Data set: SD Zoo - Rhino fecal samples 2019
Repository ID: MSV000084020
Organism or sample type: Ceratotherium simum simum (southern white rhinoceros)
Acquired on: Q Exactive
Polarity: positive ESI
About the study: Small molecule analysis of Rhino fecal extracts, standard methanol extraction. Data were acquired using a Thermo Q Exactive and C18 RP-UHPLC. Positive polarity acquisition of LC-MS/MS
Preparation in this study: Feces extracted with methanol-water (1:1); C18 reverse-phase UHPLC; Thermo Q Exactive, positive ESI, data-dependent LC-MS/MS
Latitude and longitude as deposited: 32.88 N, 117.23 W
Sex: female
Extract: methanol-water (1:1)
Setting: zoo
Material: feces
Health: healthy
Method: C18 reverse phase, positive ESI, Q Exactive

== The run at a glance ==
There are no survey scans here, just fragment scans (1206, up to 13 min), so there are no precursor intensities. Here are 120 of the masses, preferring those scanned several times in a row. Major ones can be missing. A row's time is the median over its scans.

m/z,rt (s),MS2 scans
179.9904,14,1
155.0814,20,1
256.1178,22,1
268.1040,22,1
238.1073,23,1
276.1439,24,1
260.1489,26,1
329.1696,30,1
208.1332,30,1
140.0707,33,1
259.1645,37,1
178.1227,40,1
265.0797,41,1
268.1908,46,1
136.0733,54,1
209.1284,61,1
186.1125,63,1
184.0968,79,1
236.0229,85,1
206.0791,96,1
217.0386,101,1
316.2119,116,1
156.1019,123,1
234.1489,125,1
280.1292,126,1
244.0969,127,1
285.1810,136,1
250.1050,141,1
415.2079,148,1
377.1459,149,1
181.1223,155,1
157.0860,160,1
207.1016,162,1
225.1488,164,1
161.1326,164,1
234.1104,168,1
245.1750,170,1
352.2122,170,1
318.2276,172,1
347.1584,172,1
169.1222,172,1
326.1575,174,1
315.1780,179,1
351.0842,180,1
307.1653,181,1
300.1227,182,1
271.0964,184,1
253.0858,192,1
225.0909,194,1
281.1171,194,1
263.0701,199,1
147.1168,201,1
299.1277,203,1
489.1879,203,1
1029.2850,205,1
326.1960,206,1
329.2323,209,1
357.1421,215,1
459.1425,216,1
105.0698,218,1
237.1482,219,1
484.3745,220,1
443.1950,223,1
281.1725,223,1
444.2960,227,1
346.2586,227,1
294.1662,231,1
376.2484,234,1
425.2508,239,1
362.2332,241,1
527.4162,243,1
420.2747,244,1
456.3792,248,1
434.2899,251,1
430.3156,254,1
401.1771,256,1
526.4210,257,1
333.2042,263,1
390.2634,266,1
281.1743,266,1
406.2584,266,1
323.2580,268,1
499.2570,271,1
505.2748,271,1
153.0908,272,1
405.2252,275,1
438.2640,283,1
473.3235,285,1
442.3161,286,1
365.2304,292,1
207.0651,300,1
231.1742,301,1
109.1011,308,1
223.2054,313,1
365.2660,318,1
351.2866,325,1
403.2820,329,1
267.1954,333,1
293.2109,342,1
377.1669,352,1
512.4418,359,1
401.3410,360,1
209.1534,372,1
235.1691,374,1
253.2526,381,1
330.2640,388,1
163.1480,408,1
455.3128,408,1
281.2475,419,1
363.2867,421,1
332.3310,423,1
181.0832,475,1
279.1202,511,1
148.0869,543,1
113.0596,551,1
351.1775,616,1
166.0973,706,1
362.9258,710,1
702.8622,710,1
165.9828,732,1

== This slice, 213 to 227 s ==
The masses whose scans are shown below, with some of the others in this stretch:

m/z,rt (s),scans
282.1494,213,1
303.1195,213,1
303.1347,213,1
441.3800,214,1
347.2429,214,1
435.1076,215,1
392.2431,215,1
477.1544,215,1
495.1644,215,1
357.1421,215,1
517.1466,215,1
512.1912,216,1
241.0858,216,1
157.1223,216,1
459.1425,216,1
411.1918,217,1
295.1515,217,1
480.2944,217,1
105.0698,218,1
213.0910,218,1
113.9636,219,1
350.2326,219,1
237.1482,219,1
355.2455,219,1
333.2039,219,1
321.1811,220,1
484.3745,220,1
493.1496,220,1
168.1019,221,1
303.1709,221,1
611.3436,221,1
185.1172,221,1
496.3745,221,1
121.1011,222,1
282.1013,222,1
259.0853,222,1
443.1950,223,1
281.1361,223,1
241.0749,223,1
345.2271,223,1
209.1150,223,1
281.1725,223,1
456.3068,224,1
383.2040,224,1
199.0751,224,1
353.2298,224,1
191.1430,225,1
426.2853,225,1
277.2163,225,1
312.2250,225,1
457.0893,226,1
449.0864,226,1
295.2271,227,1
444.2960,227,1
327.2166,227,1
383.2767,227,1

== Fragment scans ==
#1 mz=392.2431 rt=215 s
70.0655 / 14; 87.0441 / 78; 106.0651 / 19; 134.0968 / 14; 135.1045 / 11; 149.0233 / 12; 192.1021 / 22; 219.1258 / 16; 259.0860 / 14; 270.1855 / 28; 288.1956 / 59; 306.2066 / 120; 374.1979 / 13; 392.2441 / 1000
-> Best ion formula, uncertain: C22H34NO5+. Estimated probability 0.85.
Peak assignments:
  70.0655 C4H8N+
  87.0441 C4H7O2+
  106.0651 C7H8N+
  134.0968 C9H12N+
  149.0233 C8H5O3+
  192.1021 C11H14NO2+
  219.1258 C13H17NO2+•
  270.1855 C18H24NO+
  288.1956 C18H26NO2+
  306.2066 C18H28NO3+ loss of C4H6O2
  392.2441 C22H34NO5+ precursor

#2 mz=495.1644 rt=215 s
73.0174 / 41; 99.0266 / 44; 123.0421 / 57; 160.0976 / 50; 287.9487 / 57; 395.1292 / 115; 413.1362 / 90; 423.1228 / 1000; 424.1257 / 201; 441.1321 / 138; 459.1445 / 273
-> Best ion formula, uncertain: C27H27O9+. Another ion of the same compound would help confirm this. Estimated probability 0.89.
Peak assignments:
  395.1292 C26H19O4+
  423.1228 C27H19O5+
  441.1321 C27H21O6+ loss of 3 H2O
  459.1445 C27H23O7+ loss of 2 H2O

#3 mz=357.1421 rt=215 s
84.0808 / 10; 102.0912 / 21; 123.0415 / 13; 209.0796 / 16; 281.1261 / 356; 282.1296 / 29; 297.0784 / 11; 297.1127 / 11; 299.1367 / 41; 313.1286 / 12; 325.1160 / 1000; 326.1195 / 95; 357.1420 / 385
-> C17H22N2NaO5+; most likely C17H22N2O5 as [M+Na]+. No structure assigned. Estimated probability 0.80.
Peak assignments:
  281.1261 C15H18N2NaO2+ loss of C2H4O3
  299.1367 C15H20N2NaO3+ loss of C2H2O2
  325.1160 C16H18N2NaO4+ loss of CH4O
  357.1420 C17H22N2NaO5+ precursor

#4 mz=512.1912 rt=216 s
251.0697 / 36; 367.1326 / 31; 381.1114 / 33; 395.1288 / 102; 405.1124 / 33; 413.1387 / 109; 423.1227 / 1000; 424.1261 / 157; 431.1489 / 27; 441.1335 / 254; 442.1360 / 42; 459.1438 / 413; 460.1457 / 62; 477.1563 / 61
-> Candidate ion formulas, none certain: C27H30NO9+, score 0.77. Assuming C27H30NO9+: fragment formulas: 459.1438 C27H23O7+, 441.1335 C27H21O6+, 423.1227 C27H19O5+, 413.1387 C26H21O5+, 395.1288 C26H19O4+.

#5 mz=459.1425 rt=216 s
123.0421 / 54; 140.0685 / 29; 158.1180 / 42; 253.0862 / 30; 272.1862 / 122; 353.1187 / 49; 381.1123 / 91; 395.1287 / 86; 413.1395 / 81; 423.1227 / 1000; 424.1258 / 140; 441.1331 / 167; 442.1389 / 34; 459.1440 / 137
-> Best ion formula, uncertain: C27H23O7+. Another ion of the same compound would help confirm this. Estimated probability 0.64.
Peak assignments:
  381.1123 C25H17O4+ loss of C2H6O3
  395.1287 C26H19O4+ loss of CH2O2 + H2O
  413.1395 C26H21O5+ loss of CH2O2
  423.1227 C27H19O5+ loss of 2 H2O
  441.1331 C27H21O6+ loss of H2O
  459.1440 C27H23O7+ precursor

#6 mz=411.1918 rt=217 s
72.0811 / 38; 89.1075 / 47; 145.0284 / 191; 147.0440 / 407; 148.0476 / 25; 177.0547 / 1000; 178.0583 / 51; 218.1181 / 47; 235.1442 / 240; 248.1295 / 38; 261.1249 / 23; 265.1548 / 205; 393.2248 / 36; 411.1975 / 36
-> [M+H]+ of C23H26N2O5, probably COc1cc(C=CC(=O)NCCCCNC(=O)C=Cc2ccc(O)cc2)ccc1O. Estimated probability 0.71. Class: Cinnamic acids and derivatives.
Chance of each structure for C23H26N2O5 [M+H]+:
  COc1cc(C=CC(=O)NCCCCNC(=O)C=Cc2ccc(O)cc2)ccc1O: 0.71
  Coumaroyl feruloylputrescine, COc1cc(C=CC(=O)N(CCCCN)C(=O)C=Cc2ccc(O)cc2)ccc1O: 0.04
  not listed: 0.25
Peak assignments:
  89.1075 C4H13N2+
  145.0284 C9H5O2+
  147.0440 C9H7O2+ coumaroyl acylium
  177.0547 C10H9O3+ feruloyl acylium
  218.1181 C13H16NO2+
  235.1442 C13H19N2O2+
  265.1548 C14H21N2O3+

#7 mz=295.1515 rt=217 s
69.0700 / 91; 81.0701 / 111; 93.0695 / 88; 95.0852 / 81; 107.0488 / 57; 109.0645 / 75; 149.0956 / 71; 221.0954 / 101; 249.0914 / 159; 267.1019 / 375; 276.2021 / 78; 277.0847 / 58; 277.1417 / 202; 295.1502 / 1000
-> Best ion formula, uncertain: C14H24NaO5+. Estimated probability 0.63.
Peak assignments:
  69.0700 C5H9+
  81.0701 C6H9+
  93.0695 C7H9+
  95.0852 C7H11+
  107.0488 C7H7O+
  109.0645 C7H9O+
  149.0956 C10H13O+
  277.1417 C14H22NaO4+ loss of H2O
  295.1502 C14H24NaO5+ precursor

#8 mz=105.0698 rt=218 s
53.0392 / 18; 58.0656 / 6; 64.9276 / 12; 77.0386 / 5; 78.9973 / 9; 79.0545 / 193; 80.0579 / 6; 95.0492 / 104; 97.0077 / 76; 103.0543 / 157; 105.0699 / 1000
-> The ion is C8H9+.

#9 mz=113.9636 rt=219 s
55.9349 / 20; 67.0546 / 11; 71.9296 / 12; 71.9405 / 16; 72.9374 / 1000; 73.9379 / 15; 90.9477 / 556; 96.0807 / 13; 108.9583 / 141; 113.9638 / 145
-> Likely iron adduct ion: FeC2H4NO+. Estimated probability 0.97.

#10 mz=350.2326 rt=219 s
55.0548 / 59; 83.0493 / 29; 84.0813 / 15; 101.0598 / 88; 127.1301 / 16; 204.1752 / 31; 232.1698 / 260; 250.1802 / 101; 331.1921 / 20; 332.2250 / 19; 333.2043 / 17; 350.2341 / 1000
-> The ion is C20H32NO4+. Estimated probability 0.99.
Peak assignments:
  55.0548 C4H7+
  83.0493 C5H7O+
  84.0813 C5H10N+
  101.0598 C5H9O2+
  204.1752 C14H22N+
  232.1698 C15H22NO+
  250.1802 C15H24NO2+
  350.2341 C20H32NO4+ precursor

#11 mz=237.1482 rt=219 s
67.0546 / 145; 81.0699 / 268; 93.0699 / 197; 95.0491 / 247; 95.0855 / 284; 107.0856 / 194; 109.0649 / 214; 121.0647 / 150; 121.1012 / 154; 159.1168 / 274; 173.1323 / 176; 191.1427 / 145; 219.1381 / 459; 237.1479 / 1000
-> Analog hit: FA 18:2;O3 | [M+H-2H2O]+ | delta -56.0626 | -C4H8. Ion formula C14H21O3+. Treat the relationship as a lead only.
Peak assignments:
  67.0546 C5H7+
  81.0699 C6H9+
  93.0699 C7H9+
  95.0491 C6H7O+
  95.0855 C7H11+
  107.0856 C8H11+
  109.0649 C7H9O+
  121.0647 C8H9O+
  121.1012 C9H13+
  159.1168 C12H15+ loss of C2H6O3
  173.1323 C13H17+ loss of CH2O2 + H2O
  191.1427 C13H19O+ loss of CH2O2
  219.1381 C14H19O2+ loss of H2O
  237.1479 C14H21O3+ precursor

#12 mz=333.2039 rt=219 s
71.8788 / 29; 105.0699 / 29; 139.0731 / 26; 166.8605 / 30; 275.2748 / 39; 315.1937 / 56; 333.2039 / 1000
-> Best ion formula, uncertain: C18H30NaO4+. Estimated probability 0.51.
Peak assignments:
  105.0699 C8H9+
  139.0731 C6H12NaO2+
  315.1937 C18H28NaO3+ loss of H2O
  333.2039 C18H30NaO4+ precursor

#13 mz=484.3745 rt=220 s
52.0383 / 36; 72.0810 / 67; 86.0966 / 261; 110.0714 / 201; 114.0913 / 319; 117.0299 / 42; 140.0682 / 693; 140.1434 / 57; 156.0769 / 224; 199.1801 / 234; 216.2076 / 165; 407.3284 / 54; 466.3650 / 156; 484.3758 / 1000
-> Best ion formula, uncertain: C26H50N3O5+. Estimated probability 0.51.
Peak assignments:
  72.0810 C4H10N+
  86.0966 C5H12N+
  110.0714 C5H8N3+
  114.0913 C6H12NO+
  117.0299 C3H5N2O3+
  140.1434 C9H18N+
  156.0769 C6H10N3O2+
  199.1801 C11H23N2O+
  216.2076 C11H26N3O+
  466.3650 C26H48N3O4+ loss of H2O
  484.3758 C26H50N3O5+ precursor

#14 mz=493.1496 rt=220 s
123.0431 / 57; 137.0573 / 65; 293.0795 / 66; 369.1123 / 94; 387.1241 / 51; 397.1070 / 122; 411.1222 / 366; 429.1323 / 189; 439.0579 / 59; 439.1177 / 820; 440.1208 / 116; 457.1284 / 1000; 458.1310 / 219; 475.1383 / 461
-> The ion is C27H25O9+. Estimated probability 0.96.
Peak assignments:
  123.0431 C7H7O2+
  369.1123 C24H17O4+
  397.1070 C25H17O5+
  411.1222 C26H19O5+
  429.1323 C26H21O6+ loss of CH2O2 + H2O
  439.1177 C27H19O6+ loss of 3 H2O
  457.1284 C27H21O7+ loss of 2 H2O
  475.1383 C27H23O8+ loss of H2O

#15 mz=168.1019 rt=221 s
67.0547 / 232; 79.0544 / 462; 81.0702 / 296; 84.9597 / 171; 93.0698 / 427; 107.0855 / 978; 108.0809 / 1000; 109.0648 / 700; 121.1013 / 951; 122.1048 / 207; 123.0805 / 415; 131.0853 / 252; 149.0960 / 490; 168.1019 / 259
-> The ion is C9H14NO2+. Another ion of the same compound would help confirm this. Estimated probability 0.90.
Peak assignments:
  67.0547 C5H7+
  79.0544 C6H7+ loss of C3H7NO2
  81.0702 C6H9+ loss of C3H5NO2
  93.0698 C7H9+ loss of C2H5NO2
  107.0855 C8H11+ loss of CH3NO2
  108.0809 C7H10N+ loss of C2H4O2
  109.0648 C7H9O+ loss of C2H5NO
  123.0805 C8H11O+ loss of CH3NO
  168.1019 C9H14NO2+ precursor

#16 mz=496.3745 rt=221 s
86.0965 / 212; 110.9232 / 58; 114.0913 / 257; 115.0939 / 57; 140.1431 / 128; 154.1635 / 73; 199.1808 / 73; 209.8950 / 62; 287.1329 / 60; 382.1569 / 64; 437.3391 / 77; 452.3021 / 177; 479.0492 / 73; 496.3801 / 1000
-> Low-mass fragments fit 140.1431 C9H18N+, 114.0913 C6H12NO+, 86.0965 C5H12N+. Commonly read as 86.0965 (leucine or isoleucine immonium), though other structures fit.

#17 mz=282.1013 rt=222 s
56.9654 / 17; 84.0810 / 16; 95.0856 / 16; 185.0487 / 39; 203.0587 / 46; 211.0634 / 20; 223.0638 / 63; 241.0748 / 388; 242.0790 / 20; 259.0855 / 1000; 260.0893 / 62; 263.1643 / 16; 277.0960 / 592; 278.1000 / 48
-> Reads as metal adduct ion. Estimated probability 0.75.

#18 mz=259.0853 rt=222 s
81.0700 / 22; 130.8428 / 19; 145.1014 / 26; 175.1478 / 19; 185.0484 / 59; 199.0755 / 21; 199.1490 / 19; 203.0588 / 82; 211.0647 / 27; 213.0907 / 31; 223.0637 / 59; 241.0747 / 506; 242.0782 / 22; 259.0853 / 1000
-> Reads as metal adduct ion. Estimated probability 0.90.

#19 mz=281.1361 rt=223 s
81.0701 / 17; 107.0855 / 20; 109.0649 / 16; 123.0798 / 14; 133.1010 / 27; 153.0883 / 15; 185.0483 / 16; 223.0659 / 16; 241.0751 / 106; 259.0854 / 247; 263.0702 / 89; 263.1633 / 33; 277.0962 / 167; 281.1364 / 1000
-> Best ion formula, uncertain: C13H22NaO5+. The call may need more than this one scan.

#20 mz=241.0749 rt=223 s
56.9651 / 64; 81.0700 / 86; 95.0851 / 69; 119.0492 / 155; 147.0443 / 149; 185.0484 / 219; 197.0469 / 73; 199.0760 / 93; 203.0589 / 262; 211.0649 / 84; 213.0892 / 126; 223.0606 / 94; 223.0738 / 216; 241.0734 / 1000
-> Likely calcium adduct ion: CaC7H20NO3Cl+. Estimated probability 0.51.

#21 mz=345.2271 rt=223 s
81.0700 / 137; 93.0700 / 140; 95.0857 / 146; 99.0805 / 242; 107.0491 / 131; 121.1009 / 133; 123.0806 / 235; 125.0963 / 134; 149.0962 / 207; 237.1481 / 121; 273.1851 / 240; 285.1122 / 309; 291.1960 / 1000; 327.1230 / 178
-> C18H33O6+; most likely C18H32O6 as [M+H]+. No structure assigned. Estimated probability 0.89.
Chance of each structure for C18H32O6 [M+H]+:
  delta14-9-PhytoF, CCC(O)C=CC(O)C1CC(O)C(CCCCCCCC(=O)O)O1: 0.07
  FA 18:2+4O, CCC(O)C1CC(O)C(C=CC(O)CCCCCCCC(=O)O)O1: 0.05
  delta14-10-PhytoF, CCC(O)C=CC1OC(C(O)CCCCCCCC(=O)O)CC1O: 0.04
  not listed: 0.84
Peak assignments:
  81.0700 C6H9+
  93.0700 C7H9+
  95.0857 C7H11+
  99.0805 C6H11O+
  107.0491 C7H7O+
  121.1009 C9H13+
  123.0806 C8H11O+
  125.0963 C8H13O+
  149.0962 C10H13O+
  273.1851 C18H25O2+
  291.1960 C18H27O3+ loss of 3 H2O

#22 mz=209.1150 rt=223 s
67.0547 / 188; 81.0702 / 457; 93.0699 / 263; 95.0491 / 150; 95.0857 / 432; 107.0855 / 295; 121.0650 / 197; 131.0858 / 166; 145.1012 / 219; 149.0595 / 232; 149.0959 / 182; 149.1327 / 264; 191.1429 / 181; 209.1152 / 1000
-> Best ion formula, uncertain: C10H18NaO3+. The call may need more than this one scan. Estimated probability 0.72.
Peak assignments:
  67.0547 C5H7+
  81.0702 C6H9+
  93.0699 C7H9+
  95.0491 C6H7O+
  95.0857 C7H11+
  107.0855 C8H11+
  121.0650 C8H9O+
  131.0858 C10H11+
  149.0959 C10H13O+
  209.1152 C10H18NaO3+ precursor

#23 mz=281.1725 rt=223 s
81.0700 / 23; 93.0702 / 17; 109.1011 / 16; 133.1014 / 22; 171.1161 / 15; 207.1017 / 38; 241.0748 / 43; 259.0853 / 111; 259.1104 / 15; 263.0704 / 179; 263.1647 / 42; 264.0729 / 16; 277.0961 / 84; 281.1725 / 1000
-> Best ion formula, uncertain: C14H26NaO4+. The call may need more than this one scan.

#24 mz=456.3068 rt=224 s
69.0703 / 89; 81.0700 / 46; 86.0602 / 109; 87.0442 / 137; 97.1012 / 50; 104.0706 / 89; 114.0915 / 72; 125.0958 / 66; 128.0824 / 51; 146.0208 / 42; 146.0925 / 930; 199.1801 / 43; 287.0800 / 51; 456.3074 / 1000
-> Candidate ion formulas, none certain: C23H42N3O6+, score 0.48. Low-mass fragments fit 146.0925 C5H12N3O2+, 125.0958 C8H13O+, 114.0915 C6H12NO+, 104.0706 C4H10NO2+, 97.1012 C7H13+, 87.0442 C4H7O2+, 86.0602 C4H8NO+, 69.0703 C5H9+.

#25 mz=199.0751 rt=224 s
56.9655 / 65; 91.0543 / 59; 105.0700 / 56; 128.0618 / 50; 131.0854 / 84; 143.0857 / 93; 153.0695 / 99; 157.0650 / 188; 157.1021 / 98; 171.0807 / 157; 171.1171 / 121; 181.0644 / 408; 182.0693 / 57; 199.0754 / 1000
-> C13H11O2+; most likely C13H10O2 as [M+H]+. No structure assigned. Estimated probability 0.88.
Peak assignments:
  91.0543 C7H7+
  128.0618 C10H8+•
  143.0857 C11H11+ loss of C2O2
  153.0695 C12H9+ loss of CH2O2
  157.0650 C11H9O+ loss of C2H2O
  171.0807 C12H11O+ loss of CO
  181.0644 C13H9O+ loss of H2O
  199.0754 C13H11O2+ precursor

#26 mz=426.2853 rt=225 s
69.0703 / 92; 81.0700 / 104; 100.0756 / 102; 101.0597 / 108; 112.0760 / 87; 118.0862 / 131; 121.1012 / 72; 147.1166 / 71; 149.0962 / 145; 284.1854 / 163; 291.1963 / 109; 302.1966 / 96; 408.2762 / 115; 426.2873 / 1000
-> C23H40NO6+; most likely C23H39NO6 as [M+H]+. No structure assigned. Estimated probability 0.72.
Peak assignments:
  69.0703 C5H9+
  81.0700 C6H9+
  100.0756 C5H10NO+
  101.0597 C5H9O2+
  112.0760 C6H10NO+
  118.0862 C5H12NO2+
  121.1012 C9H13+
  147.1166 C11H15+
  149.0962 C10H13O+
  284.1854 C15H26NO4+
  291.1963 C18H27O3+
  302.1966 C15H28NO5+
  426.2873 C23H40NO6+ precursor

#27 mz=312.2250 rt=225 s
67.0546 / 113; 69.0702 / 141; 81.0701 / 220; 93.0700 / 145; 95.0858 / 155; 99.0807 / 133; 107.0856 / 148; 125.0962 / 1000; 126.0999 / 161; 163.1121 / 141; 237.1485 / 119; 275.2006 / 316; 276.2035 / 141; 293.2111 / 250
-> Low-mass fragments fit 107.0856 C8H11+, 99.0807 C6H11O+, 95.0858 C7H11+, 93.0700 C7H9+, 81.0701 C6H9+, 69.0702 C5H9+, 67.0546 C5H7+.

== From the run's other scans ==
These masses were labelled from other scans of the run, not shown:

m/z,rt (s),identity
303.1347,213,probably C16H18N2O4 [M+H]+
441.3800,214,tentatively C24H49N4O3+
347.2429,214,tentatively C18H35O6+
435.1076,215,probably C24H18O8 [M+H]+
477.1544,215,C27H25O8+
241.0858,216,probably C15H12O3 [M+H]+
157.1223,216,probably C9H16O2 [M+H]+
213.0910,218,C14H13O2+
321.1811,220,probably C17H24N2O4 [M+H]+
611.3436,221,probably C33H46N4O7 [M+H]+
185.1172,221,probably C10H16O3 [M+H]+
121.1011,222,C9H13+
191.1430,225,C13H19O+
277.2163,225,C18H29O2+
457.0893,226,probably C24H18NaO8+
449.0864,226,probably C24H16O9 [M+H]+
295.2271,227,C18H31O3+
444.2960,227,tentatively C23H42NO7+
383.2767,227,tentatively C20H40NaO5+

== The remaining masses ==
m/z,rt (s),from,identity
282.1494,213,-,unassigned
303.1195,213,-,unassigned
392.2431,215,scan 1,tentatively C22H34NO5+
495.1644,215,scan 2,tentatively C27H27O9+
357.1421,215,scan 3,probably C17H22N2O5 [M+Na]+
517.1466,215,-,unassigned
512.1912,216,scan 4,unassigned
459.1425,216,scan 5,tentatively C27H23O7+
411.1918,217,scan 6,"likely COc1cc(C=CC(=O)NCCCCNC(=O)C=Cc2ccc(O)cc2)ccc1O, C23H26N2O5 [M+H]+"
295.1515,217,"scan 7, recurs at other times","tentatively C14H24NaO5+ (perhaps background, or a peak's tail)"
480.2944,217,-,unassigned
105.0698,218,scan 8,probably C8H9+
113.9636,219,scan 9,probably an iron adduct ion
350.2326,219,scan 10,C20H32NO4+
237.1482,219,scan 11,C14H21O3+
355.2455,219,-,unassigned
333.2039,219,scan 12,tentatively C18H30NaO4+
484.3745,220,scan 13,tentatively C26H50N3O5+
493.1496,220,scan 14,C27H25O9+
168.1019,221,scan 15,probably C9H14NO2+
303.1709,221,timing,probably [M+H-H2O]+ of the molecule that gives 321.1811 (C17H24N2O4)
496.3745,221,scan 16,unassigned
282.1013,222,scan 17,probably a metal adduct ion
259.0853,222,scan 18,probably a metal adduct ion
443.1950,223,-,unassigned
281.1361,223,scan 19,tentatively C13H22NaO5+
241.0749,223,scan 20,probably a calcium adduct ion
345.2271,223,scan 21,probably C18H32O6 [M+H]+
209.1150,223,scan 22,tentatively C10H18NaO3+
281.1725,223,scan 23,tentatively C14H26NaO4+
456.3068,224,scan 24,unassigned
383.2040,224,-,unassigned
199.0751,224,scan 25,probably C13H10O2 [M+H]+
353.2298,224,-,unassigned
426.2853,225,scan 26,probably C23H39NO6 [M+H]+
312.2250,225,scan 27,unassigned
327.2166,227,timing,probably [M+H-H2O]+ of the molecule that gives 345.2271 (C18H32O6)

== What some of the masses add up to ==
- At 220 s, 2 masses probably come from one molecule, C17H24N2O4: 321.1811 [M+H]+ and 303.1709 [M+H-H2O]+.
- At 223 s, 2 masses probably come from one molecule, C18H32O6: 345.2271 [M+H]+ and 327.2166 [M+H-H2O]+.